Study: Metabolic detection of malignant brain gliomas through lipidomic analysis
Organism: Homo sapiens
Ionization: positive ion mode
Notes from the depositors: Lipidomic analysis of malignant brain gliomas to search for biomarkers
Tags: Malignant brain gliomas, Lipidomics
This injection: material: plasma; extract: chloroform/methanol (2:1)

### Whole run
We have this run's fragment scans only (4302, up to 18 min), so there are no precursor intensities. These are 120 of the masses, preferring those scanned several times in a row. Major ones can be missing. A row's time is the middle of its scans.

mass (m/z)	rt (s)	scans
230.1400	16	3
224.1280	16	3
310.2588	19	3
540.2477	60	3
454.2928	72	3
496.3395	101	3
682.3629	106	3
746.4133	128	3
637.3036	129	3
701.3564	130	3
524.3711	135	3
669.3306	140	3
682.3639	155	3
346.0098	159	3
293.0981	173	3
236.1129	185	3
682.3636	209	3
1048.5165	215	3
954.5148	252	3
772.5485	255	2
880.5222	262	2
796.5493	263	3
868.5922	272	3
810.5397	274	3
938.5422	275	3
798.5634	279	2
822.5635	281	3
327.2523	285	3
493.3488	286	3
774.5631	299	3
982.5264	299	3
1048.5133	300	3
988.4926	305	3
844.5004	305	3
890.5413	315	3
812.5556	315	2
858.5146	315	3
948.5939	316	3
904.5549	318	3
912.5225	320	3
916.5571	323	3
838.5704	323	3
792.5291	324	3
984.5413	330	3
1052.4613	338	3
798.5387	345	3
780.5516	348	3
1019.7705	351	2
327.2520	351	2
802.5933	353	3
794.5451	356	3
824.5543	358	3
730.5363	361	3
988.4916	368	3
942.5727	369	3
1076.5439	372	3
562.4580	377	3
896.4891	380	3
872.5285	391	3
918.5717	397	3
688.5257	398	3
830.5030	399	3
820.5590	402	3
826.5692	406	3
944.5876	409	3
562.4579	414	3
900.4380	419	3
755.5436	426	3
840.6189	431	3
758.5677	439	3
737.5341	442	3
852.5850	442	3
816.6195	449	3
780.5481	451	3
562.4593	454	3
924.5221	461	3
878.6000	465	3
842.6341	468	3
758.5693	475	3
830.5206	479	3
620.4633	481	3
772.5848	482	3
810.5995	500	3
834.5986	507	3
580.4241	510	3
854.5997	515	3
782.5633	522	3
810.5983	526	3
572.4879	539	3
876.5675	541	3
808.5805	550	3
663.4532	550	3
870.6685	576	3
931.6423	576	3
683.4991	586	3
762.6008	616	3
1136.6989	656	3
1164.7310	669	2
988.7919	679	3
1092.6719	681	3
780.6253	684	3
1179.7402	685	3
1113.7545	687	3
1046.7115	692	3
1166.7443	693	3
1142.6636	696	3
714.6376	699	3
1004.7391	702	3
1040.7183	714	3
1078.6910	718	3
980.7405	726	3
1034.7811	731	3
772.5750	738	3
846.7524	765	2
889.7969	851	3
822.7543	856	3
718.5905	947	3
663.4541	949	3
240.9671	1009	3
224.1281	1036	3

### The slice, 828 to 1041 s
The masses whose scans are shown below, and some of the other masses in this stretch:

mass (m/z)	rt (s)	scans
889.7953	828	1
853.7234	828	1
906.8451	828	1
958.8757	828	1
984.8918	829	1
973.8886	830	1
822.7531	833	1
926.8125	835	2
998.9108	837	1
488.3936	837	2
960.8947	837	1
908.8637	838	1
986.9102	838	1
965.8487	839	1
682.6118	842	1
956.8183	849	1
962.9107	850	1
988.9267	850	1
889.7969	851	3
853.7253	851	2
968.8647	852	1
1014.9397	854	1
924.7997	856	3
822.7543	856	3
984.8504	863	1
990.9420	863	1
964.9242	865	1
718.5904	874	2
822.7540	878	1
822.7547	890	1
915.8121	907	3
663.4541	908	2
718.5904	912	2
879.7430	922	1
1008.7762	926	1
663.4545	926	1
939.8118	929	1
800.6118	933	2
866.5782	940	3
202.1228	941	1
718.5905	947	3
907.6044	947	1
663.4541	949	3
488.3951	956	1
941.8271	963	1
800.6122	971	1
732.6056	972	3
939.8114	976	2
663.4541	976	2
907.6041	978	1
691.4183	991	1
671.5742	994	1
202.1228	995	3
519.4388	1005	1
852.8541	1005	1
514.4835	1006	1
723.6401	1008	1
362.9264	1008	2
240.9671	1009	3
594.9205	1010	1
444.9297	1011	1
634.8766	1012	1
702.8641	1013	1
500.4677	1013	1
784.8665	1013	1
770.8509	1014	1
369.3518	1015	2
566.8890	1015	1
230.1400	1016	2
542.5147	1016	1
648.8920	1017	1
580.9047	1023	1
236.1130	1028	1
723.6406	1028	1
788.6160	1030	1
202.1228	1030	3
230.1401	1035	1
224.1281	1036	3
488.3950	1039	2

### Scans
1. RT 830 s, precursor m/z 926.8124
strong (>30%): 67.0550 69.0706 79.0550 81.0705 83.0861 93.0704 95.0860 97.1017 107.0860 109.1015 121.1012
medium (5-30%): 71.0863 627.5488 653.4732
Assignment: Tentative composition C59H106NO6+. Class: Glycerolipids. What was isolated is the M+2 isotope of that ion.

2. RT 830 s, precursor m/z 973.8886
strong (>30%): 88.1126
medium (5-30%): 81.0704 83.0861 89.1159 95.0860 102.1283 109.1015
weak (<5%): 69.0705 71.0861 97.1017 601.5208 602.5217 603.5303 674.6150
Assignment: Composition C61H117N2O6+; not identified further. This ion alone may not settle the call.
Fragment ions: 674.6150 C43H80NO4+; 109.1015 C8H13+; 102.1283 C6H16N+; 97.1017 C7H13+; 95.0860 C7H11+; 88.1126 C5H14N+; 83.0861 C6H11+; 81.0704 C6H9+; 69.0705 C5H9+

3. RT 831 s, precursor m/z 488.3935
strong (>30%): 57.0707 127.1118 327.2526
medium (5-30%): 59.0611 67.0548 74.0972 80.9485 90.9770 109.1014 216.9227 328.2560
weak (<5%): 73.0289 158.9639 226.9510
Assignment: Tentative composition C27H54NO6+.
Fragment ions: 327.2526 C19H35O4+ loss of C8H19NO2; 127.1118 C8H15O+; 109.1014 C8H13+; 73.0289 C3H5O2+; 67.0548 C5H7+; 57.0707 C4H9+

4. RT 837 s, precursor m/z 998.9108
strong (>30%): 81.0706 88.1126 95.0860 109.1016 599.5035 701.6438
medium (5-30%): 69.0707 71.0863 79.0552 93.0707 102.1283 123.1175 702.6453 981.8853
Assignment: Composition C64H120NO6+; not identified further. Class: Glycerolipids.
Fragment ions: 981.8853 C64H117O6+ loss of NH3; 701.6438 C46H85O4+; 599.5035 C39H67O4+; 123.1175 C9H15+; 109.1016 C8H13+; 95.0860 C7H11+; 93.0707 C7H9+; 81.0706 C6H9+; 79.0552 C6H7+; 71.0863 C5H11+; 69.0707 C5H9+

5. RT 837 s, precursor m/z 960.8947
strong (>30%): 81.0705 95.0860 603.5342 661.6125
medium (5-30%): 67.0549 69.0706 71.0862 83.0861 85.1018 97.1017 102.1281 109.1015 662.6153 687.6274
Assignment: Composition C61H118NO6+; not identified further. Class: Glycerolipids.
Fragment ions: 687.6274 C45H83O4+; 661.6125 C43H81O4+; 603.5342 C39H71O4+; 109.1015 C8H13+; 97.1017 C7H13+; 95.0860 C7H11+; 85.1018 C6H13+; 83.0861 C6H11+; 81.0705 C6H9+; 71.0862 C5H11+; 69.0706 C5H9+; 67.0549 C5H7+

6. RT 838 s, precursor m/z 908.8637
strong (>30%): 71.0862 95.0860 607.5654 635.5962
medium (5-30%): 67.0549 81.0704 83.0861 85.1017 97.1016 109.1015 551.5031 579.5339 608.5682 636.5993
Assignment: Level 3: TG 54:0 | C57H110O6 | [M+NH4]+.
Fragment ions: 635.5962 C41H79O4+; 607.5654 C39H75O4+; 579.5339 C37H71O4+; 551.5031 C35H67O4+; 109.1015 C8H13+; 97.1016 C7H13+; 95.0860 C7H11+; 85.1017 C6H13+; 83.0861 C6H11+; 81.0704 C6H9+; 71.0862 C5H11+; 67.0549 C5H7+

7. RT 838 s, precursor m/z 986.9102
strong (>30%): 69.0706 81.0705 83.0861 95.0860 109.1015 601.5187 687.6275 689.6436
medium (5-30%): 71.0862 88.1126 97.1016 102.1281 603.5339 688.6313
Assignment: Composition C63H120NO6+; not identified further.
Fragment ions: 689.6436 C45H85O4+; 687.6275 C45H83O4+; 603.5339 C39H71O4+; 601.5187 C39H69O4+; 109.1015 C8H13+; 97.1016 C7H13+; 95.0860 C7H11+; 83.0861 C6H11+; 81.0705 C6H9+; 71.0862 C5H11+; 69.0706 C5H9+

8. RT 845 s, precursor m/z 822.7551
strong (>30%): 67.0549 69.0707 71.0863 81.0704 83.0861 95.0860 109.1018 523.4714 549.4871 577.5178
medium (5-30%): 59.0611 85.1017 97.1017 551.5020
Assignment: Lipid: TG 48:1 (C51H96O6, [M+NH4]+). Sum composition; the individual chains are not resolved.
Fragment ions: 577.5178 C37H69O4+; 551.5020 C35H67O4+; 549.4871 C35H65O4+; 523.4714 C33H63O4+; 109.1018 C8H13+; 97.1017 C7H13+; 95.0860 C7H11+; 85.1017 C6H13+; 83.0861 C6H11+; 81.0704 C6H9+; 71.0863 C5H11+; 69.0707 C5H9+; 67.0549 C5H7+

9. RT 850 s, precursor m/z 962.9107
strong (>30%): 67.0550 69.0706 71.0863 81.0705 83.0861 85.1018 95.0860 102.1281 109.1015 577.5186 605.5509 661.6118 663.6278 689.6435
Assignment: Composition C61H120NO6+; not identified further.
Fragment ions: 689.6435 C45H85O4+; 663.6278 C43H83O4+; 661.6118 C43H81O4+; 605.5509 C39H73O4+; 577.5186 C37H69O4+; 109.1015 C8H13+; 95.0860 C7H11+; 85.1018 C6H13+; 83.0861 C6H11+; 81.0705 C6H9+; 71.0863 C5H11+; 69.0706 C5H9+; 67.0550 C5H7+

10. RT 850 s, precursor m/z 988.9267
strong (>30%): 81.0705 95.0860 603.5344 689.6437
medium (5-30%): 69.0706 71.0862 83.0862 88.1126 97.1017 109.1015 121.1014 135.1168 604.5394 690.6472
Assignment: Composition C63H122NO6+; not identified further. Class: Glycerolipids.
Fragment ions: 689.6437 C45H85O4+; 603.5344 C39H71O4+; 135.1168 C10H15+; 121.1014 C9H13+; 109.1015 C8H13+; 97.1017 C7H13+; 95.0860 C7H11+; 83.0862 C6H11+; 81.0705 C6H9+; 71.0862 C5H11+; 69.0706 C5H9+

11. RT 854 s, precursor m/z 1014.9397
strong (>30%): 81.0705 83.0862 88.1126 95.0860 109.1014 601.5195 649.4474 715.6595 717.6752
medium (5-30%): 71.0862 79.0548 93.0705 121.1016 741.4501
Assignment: Composition C65H124NO6+; not identified further. Class: Glycerolipids.
Fragment ions: 717.6752 C47H89O4+; 715.6595 C47H87O4+; 601.5195 C39H69O4+; 121.1016 C9H13+; 109.1014 C8H13+; 95.0860 C7H11+; 93.0705 C7H9+; 83.0862 C6H11+; 81.0705 C6H9+; 79.0548 C6H7+; 71.0862 C5H11+

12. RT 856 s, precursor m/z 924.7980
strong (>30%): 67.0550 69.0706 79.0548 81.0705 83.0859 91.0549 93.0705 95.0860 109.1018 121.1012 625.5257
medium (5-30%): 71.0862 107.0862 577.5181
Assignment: Composition C59H106NO6+; not identified further.
Fragment ions: 625.5257 C41H69O4+; 577.5181 C37H69O4+; 121.1012 C9H13+; 109.1018 C8H13+; 107.0862 C8H11+; 95.0860 C7H11+; 93.0705 C7H9+; 91.0549 C7H7+; 83.0859 C6H11+; 81.0705 C6H9+; 79.0548 C6H7+; 71.0862 C5H11+; 69.0706 C5H9+; 67.0550 C5H7+

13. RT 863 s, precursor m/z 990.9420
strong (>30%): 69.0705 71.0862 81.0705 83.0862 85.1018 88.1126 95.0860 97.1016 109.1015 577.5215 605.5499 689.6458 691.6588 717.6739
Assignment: Composition C63H124NO6+; not identified further. Class: Glycerolipids.
Fragment ions: 717.6739 C47H89O4+; 691.6588 C45H87O4+; 689.6458 C45H85O4+; 605.5499 C39H73O4+; 577.5215 C37H69O4+; 109.1015 C8H13+; 97.1016 C7H13+; 95.0860 C7H11+; 85.1018 C6H13+; 83.0862 C6H11+; 81.0705 C6H9+; 71.0862 C5H11+; 69.0705 C5H9+

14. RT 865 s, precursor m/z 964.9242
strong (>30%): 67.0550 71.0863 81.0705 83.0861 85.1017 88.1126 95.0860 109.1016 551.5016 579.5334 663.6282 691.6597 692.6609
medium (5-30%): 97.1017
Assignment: Composition C61H122NO6+; not identified further. Class: Glycerolipids.
Fragment ions: 691.6597 C45H87O4+; 663.6282 C43H83O4+; 579.5334 C37H71O4+; 551.5016 C35H67O4+; 109.1016 C8H13+; 97.1017 C7H13+; 95.0860 C7H11+; 85.1017 C6H13+; 83.0861 C6H11+; 81.0705 C6H9+; 71.0863 C5H11+; 67.0550 C5H7+

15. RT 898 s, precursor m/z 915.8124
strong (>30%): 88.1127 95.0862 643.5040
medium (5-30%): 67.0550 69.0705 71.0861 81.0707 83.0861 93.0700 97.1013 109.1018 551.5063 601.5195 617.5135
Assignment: Composition C57H107N2O6+; not identified further. This ion alone may not settle the call.
Fragment ions: 617.5135 C39H69O5+; 551.5063 C35H67O4+; 109.1018 C8H13+; 97.1013 C7H13+; 95.0862 C7H11+; 93.0700 C7H9+; 88.1127 C5H14N+; 83.0861 C6H11+; 81.0707 C6H9+; 71.0861 C5H11+; 69.0705 C5H9+; 67.0550 C5H7+

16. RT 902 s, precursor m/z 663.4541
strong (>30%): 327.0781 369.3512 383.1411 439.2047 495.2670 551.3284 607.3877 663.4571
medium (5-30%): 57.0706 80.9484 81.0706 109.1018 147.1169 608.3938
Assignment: Ion C42H64O4P+, likely [M+H]+ of C42H63O4P; structure open.
Fragment ions: 663.4571 precursor; 551.3284 C34H48O4P+ loss of C8H16; 495.2670 C30H40O4P+ loss of C12H24; 439.2047 C26H32O4P+; 383.1411 C22H24O4P+; 369.3512 C27H45+; 327.0781 C18H16O4P+; 147.1169 C11H15+; 109.1018 C8H13+; 81.0706 C6H9+; 57.0706 C4H9+

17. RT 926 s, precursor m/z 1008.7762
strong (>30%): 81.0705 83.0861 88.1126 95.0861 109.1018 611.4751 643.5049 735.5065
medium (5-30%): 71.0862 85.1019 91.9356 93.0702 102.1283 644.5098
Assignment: Low-mass fragments fit 109.1018 C8H13+, 102.1283 C6H16N+, 95.0861 C7H11+, 93.0702 C7H9+, 88.1126 C5H14N+, 85.1019 C6H13+, 83.0861 C6H11+, 81.0705 C6H9+, 71.0862 C5H11+.

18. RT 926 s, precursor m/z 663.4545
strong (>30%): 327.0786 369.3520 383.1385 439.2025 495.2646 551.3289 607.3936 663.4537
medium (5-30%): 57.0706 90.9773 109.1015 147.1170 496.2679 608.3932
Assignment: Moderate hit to Tris(2,4-di-tert-butylphenyl)phosphate, CC(C)(C)c1cc(C(C)(C)C)ccc1OP(=O)(Oc1ccc(C(C)(C)C)cc1C(C)(C)C)Oc1ccc(C(C)(C)C)cc1C(C)(C)C; C42H63O4P as [M+H]+. The formula is firmer than the structure.
Fragment ions: 663.4537 precursor; 607.3936 C38H56O4P+ loss of C4H8; 551.3289 C34H48O4P+ loss of C8H16; 495.2646 C30H40O4P+ loss of C12H24; 439.2025 C26H32O4P+; 327.0786 C18H16O4P+

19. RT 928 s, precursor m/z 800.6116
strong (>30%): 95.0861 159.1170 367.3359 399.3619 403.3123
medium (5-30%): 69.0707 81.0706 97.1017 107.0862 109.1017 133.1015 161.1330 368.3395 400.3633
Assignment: Low-mass fragments fit 161.1330 C12H17+, 159.1170 C12H15+, 133.1015 C10H13+, 109.1017 C8H13+, 107.0862 C8H11+, 97.1017 C7H13+, 95.0861 C7H11+, 81.0706 C6H9+, 69.0707 C5H9+.

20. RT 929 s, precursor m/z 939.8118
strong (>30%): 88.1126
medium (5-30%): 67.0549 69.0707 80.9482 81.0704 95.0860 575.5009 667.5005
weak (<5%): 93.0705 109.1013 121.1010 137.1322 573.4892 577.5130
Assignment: Tentative composition C59H107N2O6+. This ion alone may not settle the call.
Fragment ions: 121.1010 C9H13+; 95.0860 C7H11+; 93.0705 C7H9+; 88.1126 C5H14N+; 81.0704 C6H9+; 69.0707 C5H9+; 67.0549 C5H7+

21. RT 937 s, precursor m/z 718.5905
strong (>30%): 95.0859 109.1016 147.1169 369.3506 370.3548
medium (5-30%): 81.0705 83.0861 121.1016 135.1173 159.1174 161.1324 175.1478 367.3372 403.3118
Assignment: Low-mass fragments fit 161.1324 C12H17+, 159.1174 C12H15+, 147.1169 C11H15+, 135.1173 C10H15+, 121.1016 C9H13+, 109.1016 C8H13+, 95.0859 C7H11+, 83.0861 C6H11+, 81.0705 C6H9+.

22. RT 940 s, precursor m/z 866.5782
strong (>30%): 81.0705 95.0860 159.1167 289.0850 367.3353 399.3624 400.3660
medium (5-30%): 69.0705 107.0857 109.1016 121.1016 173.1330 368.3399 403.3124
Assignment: Low-mass fragments fit 173.1330 C13H17+, 121.1016 C9H13+, 109.1016 C8H13+, 107.0857 C8H11+, 95.0860 C7H11+, 81.0705 C6H9+, 69.0705 C5H9+.

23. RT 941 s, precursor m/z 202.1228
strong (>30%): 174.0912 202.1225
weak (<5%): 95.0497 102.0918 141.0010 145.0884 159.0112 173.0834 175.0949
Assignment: Tentatively 6-ethoxy-2,4-dimethylquinoline, CCOc1ccc2nc(C)cc(C)c2c1 (C13H15NO, [M+H]+).
Candidates for C13H15NO [M+H]+, with the chance of each: 6-ethoxy-2,4-dimethylquinoline, CCOc1ccc2nc(C)cc(C)c2c1 (0.65); not listed (0.35)
Fragment ions: 202.1225 precursor; 174.0912 C11H12NO+ loss of C2H4; 102.0918 C5H12NO+ loss of C8H4

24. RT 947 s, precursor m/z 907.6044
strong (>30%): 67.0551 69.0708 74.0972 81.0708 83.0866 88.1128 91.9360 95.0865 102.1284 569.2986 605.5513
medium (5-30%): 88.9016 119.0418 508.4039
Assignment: Low-mass fragments fit 102.1284 C6H16N+, 95.0865 C7H11+, 88.1128 C5H14N+, 83.0866 C6H11+, 81.0708 C6H9+, 74.0972 C4H12N+, 69.0708 C5H9+, 67.0551 C5H7+.

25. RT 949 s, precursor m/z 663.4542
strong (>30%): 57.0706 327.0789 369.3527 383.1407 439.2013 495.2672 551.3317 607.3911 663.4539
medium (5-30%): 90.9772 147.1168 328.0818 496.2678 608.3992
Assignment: Ion C42H64O4P+, likely [M+H]+ of C42H63O4P; structure open.
Fragment ions: 663.4539 precursor; 608.3992 C38H57O4P+•; 607.3911 C38H56O4P+ loss of C4H8; 551.3317 C34H48O4P+ loss of C8H16; 495.2672 C30H40O4P+ loss of C12H24; 383.1407 C22H24O4P+; 369.3527 C27H45+; 327.0789 C18H16O4P+; 147.1168 C11H15+; 57.0706 C4H9+

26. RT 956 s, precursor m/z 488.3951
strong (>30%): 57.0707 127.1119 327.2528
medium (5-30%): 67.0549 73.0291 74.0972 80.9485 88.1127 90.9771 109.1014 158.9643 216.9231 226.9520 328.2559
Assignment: Tentative composition C27H54NO6+.
Fragment ions: 327.2528 C19H35O4+ loss of C8H19NO2; 127.1119 C8H15O+; 109.1014 C8H13+; 73.0291 C3H5O2+; 67.0549 C5H7+; 57.0707 C4H9+

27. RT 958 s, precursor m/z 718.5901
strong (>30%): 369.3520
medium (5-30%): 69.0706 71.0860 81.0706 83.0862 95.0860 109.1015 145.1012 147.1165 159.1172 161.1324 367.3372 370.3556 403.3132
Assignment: Low-mass fragments fit 159.1172 C12H15+, 145.1012 C11H13+, 109.1015 C8H13+, 95.0860 C7H11+, 83.0862 C6H11+, 81.0706 C6H9+, 71.0860 C5H11+, 69.0706 C5H9+.

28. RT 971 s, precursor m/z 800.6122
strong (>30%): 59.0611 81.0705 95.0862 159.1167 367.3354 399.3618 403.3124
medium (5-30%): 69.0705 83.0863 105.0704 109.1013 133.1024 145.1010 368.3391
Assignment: Low-mass fragments fit 159.1167 C12H15+, 133.1024 C10H13+, 109.1013 C8H13+, 105.0704 C8H9+, 95.0862 C7H11+, 83.0863 C6H11+, 81.0705 C6H9+, 69.0705 C5H9+, 59.0611 C2H7N2+.

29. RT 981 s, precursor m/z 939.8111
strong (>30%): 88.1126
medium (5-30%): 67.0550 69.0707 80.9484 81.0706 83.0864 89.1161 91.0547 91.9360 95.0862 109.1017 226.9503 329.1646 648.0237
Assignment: Tentative composition C59H107N2O6+. This ion alone may not settle the call.
Fragment ions: 329.1646 C22H21N2O+; 109.1017 C8H13+; 95.0862 C7H11+; 91.0547 C7H7+; 88.1126 C5H14N+; 83.0864 C6H11+; 81.0706 C6H9+; 69.0707 C5H9+; 67.0550 C5H7+

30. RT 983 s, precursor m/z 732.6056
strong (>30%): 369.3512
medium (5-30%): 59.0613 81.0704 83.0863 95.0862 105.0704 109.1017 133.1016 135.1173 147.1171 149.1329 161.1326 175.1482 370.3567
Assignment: Low-mass fragments fit 161.1326 C12H17+, 149.1329 C11H17+, 147.1171 C11H15+, 135.1173 C10H15+, 133.1016 C10H13+, 109.1017 C8H13+, 105.0704 C8H9+, 95.0862 C7H11+, 83.0863 C6H11+, 81.0704 C6H9+, 59.0613 C2H7N2+.

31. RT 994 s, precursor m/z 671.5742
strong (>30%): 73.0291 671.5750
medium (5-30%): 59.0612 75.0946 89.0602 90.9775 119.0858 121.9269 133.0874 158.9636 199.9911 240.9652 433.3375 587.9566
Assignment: Tentatively the lipid CE 18:2 (C45H76O2, [M+Na]+). A better scan would help confirm this.
Fragment ions: 671.5750 precursor; 119.0858 C9H11+; 73.0291 C3H5O2+

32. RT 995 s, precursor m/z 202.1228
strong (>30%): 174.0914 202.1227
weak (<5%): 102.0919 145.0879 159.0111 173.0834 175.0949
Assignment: Tentatively 6-ethoxy-2,4-dimethylquinoline, CCOc1ccc2nc(C)cc(C)c2c1 (C13H15NO, [M+H]+).
Candidates for C13H15NO [M+H]+, with the chance of each: 6-ethoxy-2,4-dimethylquinoline, CCOc1ccc2nc(C)cc(C)c2c1 (0.65); not listed (0.35)
Fragment ions: 202.1227 precursor; 174.0914 C11H12NO+ loss of C2H4; 102.0919 C5H12NO+ loss of C8H4

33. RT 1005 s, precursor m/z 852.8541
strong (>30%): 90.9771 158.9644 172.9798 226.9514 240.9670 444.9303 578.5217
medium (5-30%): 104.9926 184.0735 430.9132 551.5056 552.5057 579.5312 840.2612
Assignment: Probably not a sample metabolite as such: salt cluster ion, C13H14O24Na13+.

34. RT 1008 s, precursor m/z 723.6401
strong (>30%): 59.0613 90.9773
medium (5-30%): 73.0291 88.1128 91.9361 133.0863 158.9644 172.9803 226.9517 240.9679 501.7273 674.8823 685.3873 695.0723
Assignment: Low-mass fragments fit 88.1128 C5H14N+, 73.0291 C3H5O2+, 59.0613 C2H7N2+.

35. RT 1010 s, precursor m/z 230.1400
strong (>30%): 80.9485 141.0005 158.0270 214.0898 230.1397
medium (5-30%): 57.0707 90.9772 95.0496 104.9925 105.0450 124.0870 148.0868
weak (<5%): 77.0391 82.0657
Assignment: Tentative composition C12H16N5+. This spectrum alone may not be enough to confirm it. Much of the strong signal is not assigned to this ion.

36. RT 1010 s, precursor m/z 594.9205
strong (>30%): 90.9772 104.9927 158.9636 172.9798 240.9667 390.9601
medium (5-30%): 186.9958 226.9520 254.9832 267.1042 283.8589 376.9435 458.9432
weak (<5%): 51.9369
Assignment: Likely inorganic or metal-containing ion.

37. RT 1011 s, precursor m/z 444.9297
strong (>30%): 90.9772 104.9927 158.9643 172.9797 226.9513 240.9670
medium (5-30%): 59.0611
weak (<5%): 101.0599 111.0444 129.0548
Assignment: Likely inorganic or metal-containing ion.

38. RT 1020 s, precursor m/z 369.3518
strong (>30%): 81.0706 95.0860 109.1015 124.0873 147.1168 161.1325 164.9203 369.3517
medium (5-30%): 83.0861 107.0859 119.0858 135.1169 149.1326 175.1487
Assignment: [M+H-2H2O]+ of C27H48O2; a weak lead is 5-beta-cholestan-3-beta,6-beta-diol, CC(C)CCCC(C)C1CCC2C3CC(O)C4CC(O)CCC4(C)C3CCC12C or something close to it. Class: Steroids and steroid derivatives.
Fragment ions: 369.3517 precursor; 175.1487 C13H19+ loss of C14H26; 161.1325 C12H17+; 149.1326 C11H17+; 147.1168 C11H15+; 135.1169 C10H15+; 119.0858 C9H11+; 109.1015 C8H13+; 107.0859 C8H11+; 95.0860 C7H11+; 83.0861 C6H11+; 81.0706 C6H9+

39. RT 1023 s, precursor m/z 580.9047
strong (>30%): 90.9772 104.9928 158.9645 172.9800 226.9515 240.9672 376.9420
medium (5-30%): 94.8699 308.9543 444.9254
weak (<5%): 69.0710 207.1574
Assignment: Likely inorganic or metal-containing ion.

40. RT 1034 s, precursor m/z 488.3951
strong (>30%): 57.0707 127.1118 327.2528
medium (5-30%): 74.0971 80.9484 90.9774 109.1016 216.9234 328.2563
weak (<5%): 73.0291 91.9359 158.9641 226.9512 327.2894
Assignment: Tentative composition C27H54NO6+.
Fragment ions: 327.2528 C19H35O4+ loss of C8H19NO2; 127.1118 C8H15O+; 109.1016 C8H13+; 57.0707 C4H9+

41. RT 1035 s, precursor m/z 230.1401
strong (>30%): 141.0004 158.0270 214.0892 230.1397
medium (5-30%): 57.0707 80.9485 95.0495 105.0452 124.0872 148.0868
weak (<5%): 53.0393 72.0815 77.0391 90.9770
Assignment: Tentative composition C12H16N5+. This spectrum alone may not be enough to confirm it. Much of the strong signal is not assigned to this ion.

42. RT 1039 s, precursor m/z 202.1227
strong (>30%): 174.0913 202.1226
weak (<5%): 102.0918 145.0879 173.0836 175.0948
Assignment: Tentatively 6-ethoxy-2,4-dimethylquinoline, CCOc1ccc2nc(C)cc(C)c2c1 (C13H15NO, [M+H]+).
Candidates for C13H15NO [M+H]+, with the chance of each: 6-ethoxy-2,4-dimethylquinoline, CCOc1ccc2nc(C)cc(C)c2c1 (0.66); not listed (0.34)
Fragment ions: 202.1226 precursor; 174.0913 C11H12NO+ loss of C2H4

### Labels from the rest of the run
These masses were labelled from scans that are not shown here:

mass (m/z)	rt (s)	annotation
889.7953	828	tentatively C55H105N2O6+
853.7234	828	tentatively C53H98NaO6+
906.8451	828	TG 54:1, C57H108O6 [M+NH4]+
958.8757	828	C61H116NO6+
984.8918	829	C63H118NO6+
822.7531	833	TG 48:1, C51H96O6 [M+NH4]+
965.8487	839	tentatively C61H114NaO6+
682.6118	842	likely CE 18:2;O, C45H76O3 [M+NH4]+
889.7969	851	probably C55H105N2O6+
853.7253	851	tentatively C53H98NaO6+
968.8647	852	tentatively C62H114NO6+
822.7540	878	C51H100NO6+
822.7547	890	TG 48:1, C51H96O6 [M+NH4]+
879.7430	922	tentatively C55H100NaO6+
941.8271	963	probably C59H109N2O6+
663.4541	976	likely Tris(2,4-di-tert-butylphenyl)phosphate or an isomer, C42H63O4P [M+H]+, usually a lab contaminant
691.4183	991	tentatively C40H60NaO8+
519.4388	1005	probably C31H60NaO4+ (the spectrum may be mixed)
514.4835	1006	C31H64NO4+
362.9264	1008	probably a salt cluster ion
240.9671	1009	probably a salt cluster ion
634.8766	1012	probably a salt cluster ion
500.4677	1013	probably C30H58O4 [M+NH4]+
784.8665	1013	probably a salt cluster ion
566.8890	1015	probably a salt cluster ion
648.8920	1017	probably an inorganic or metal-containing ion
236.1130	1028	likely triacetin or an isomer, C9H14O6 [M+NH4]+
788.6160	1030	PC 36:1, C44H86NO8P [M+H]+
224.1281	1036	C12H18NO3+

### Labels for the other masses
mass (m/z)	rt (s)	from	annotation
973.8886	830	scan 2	probably C61H117N2O6+
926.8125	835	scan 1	perhaps an isotope peak of C59H106NO6+
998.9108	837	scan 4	C64H120NO6+
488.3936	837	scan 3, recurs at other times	tentatively C27H54NO6+ (perhaps background, or a peak's tail)
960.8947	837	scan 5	C61H118NO6+
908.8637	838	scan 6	TG 54:0, C57H110O6 [M+NH4]+
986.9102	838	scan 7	C63H120NO6+
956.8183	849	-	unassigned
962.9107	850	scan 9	C61H120NO6+
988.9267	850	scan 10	C63H122NO6+
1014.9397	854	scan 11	C65H124NO6+
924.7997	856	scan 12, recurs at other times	C59H106NO6+ (perhaps background, or a peak's tail)
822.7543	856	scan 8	TG 48:1, C51H96O6 [M+NH4]+
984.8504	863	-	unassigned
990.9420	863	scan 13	C63H124NO6+
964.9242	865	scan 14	C61H122NO6+
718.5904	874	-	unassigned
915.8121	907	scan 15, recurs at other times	probably C57H107N2O6+ (perhaps background, or a peak's tail)
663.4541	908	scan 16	probably C42H63O4P [M+H]+
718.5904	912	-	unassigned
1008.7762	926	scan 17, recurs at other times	unassigned (perhaps background, or a peak's tail)
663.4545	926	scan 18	tentatively Tris(2,4-di-tert-butylphenyl)phosphate or an isomer, C42H63O4P [M+H]+, usually a lab contaminant
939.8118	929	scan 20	tentatively C59H107N2O6+
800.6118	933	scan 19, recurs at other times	unassigned (perhaps background, or a peak's tail)
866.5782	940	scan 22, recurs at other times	unassigned (perhaps background, or a peak's tail)
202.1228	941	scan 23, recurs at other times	tentatively 6-ethoxy-2,4-dimethylquinoline, C13H15NO [M+H]+ (perhaps background, or a peak's tail)
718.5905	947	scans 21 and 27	unassigned
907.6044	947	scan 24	unassigned
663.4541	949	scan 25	probably C42H63O4P [M+H]+
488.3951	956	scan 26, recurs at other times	tentatively C27H54NO6+ (perhaps background, or a peak's tail)
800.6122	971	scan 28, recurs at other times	unassigned (perhaps background, or a peak's tail)
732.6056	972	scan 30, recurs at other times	unassigned (perhaps background, or a peak's tail)
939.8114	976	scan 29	tentatively C59H107N2O6+
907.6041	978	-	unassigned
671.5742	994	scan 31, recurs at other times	tentatively CE 18:2, C45H76O2 [M+Na]+ (perhaps background, or a peak's tail)
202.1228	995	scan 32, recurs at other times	tentatively 6-ethoxy-2,4-dimethylquinoline, C13H15NO [M+H]+ (perhaps background, or a peak's tail)
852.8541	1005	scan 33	probably a salt cluster ion
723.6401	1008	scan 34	unassigned
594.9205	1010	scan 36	probably an inorganic or metal-containing ion
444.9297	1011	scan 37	probably an inorganic or metal-containing ion
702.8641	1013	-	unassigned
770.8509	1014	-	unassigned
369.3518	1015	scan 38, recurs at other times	tentatively 5-beta-cholestan-3-beta,6-beta-diol or an isomer, C27H48O2 [M+H-2H2O]+ (perhaps background, or a peak's tail)
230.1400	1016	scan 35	tentatively C12H16N5+ (the spectrum may be mixed)
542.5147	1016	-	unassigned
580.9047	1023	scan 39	probably an inorganic or metal-containing ion
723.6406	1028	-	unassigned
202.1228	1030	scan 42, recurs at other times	tentatively 6-ethoxy-2,4-dimethylquinoline, C13H15NO [M+H]+ (perhaps background, or a peak's tail)
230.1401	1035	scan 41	tentatively C12H16N5+ (the spectrum may be mixed)
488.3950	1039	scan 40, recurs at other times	tentatively C27H54NO6+ (perhaps background, or a peak's tail)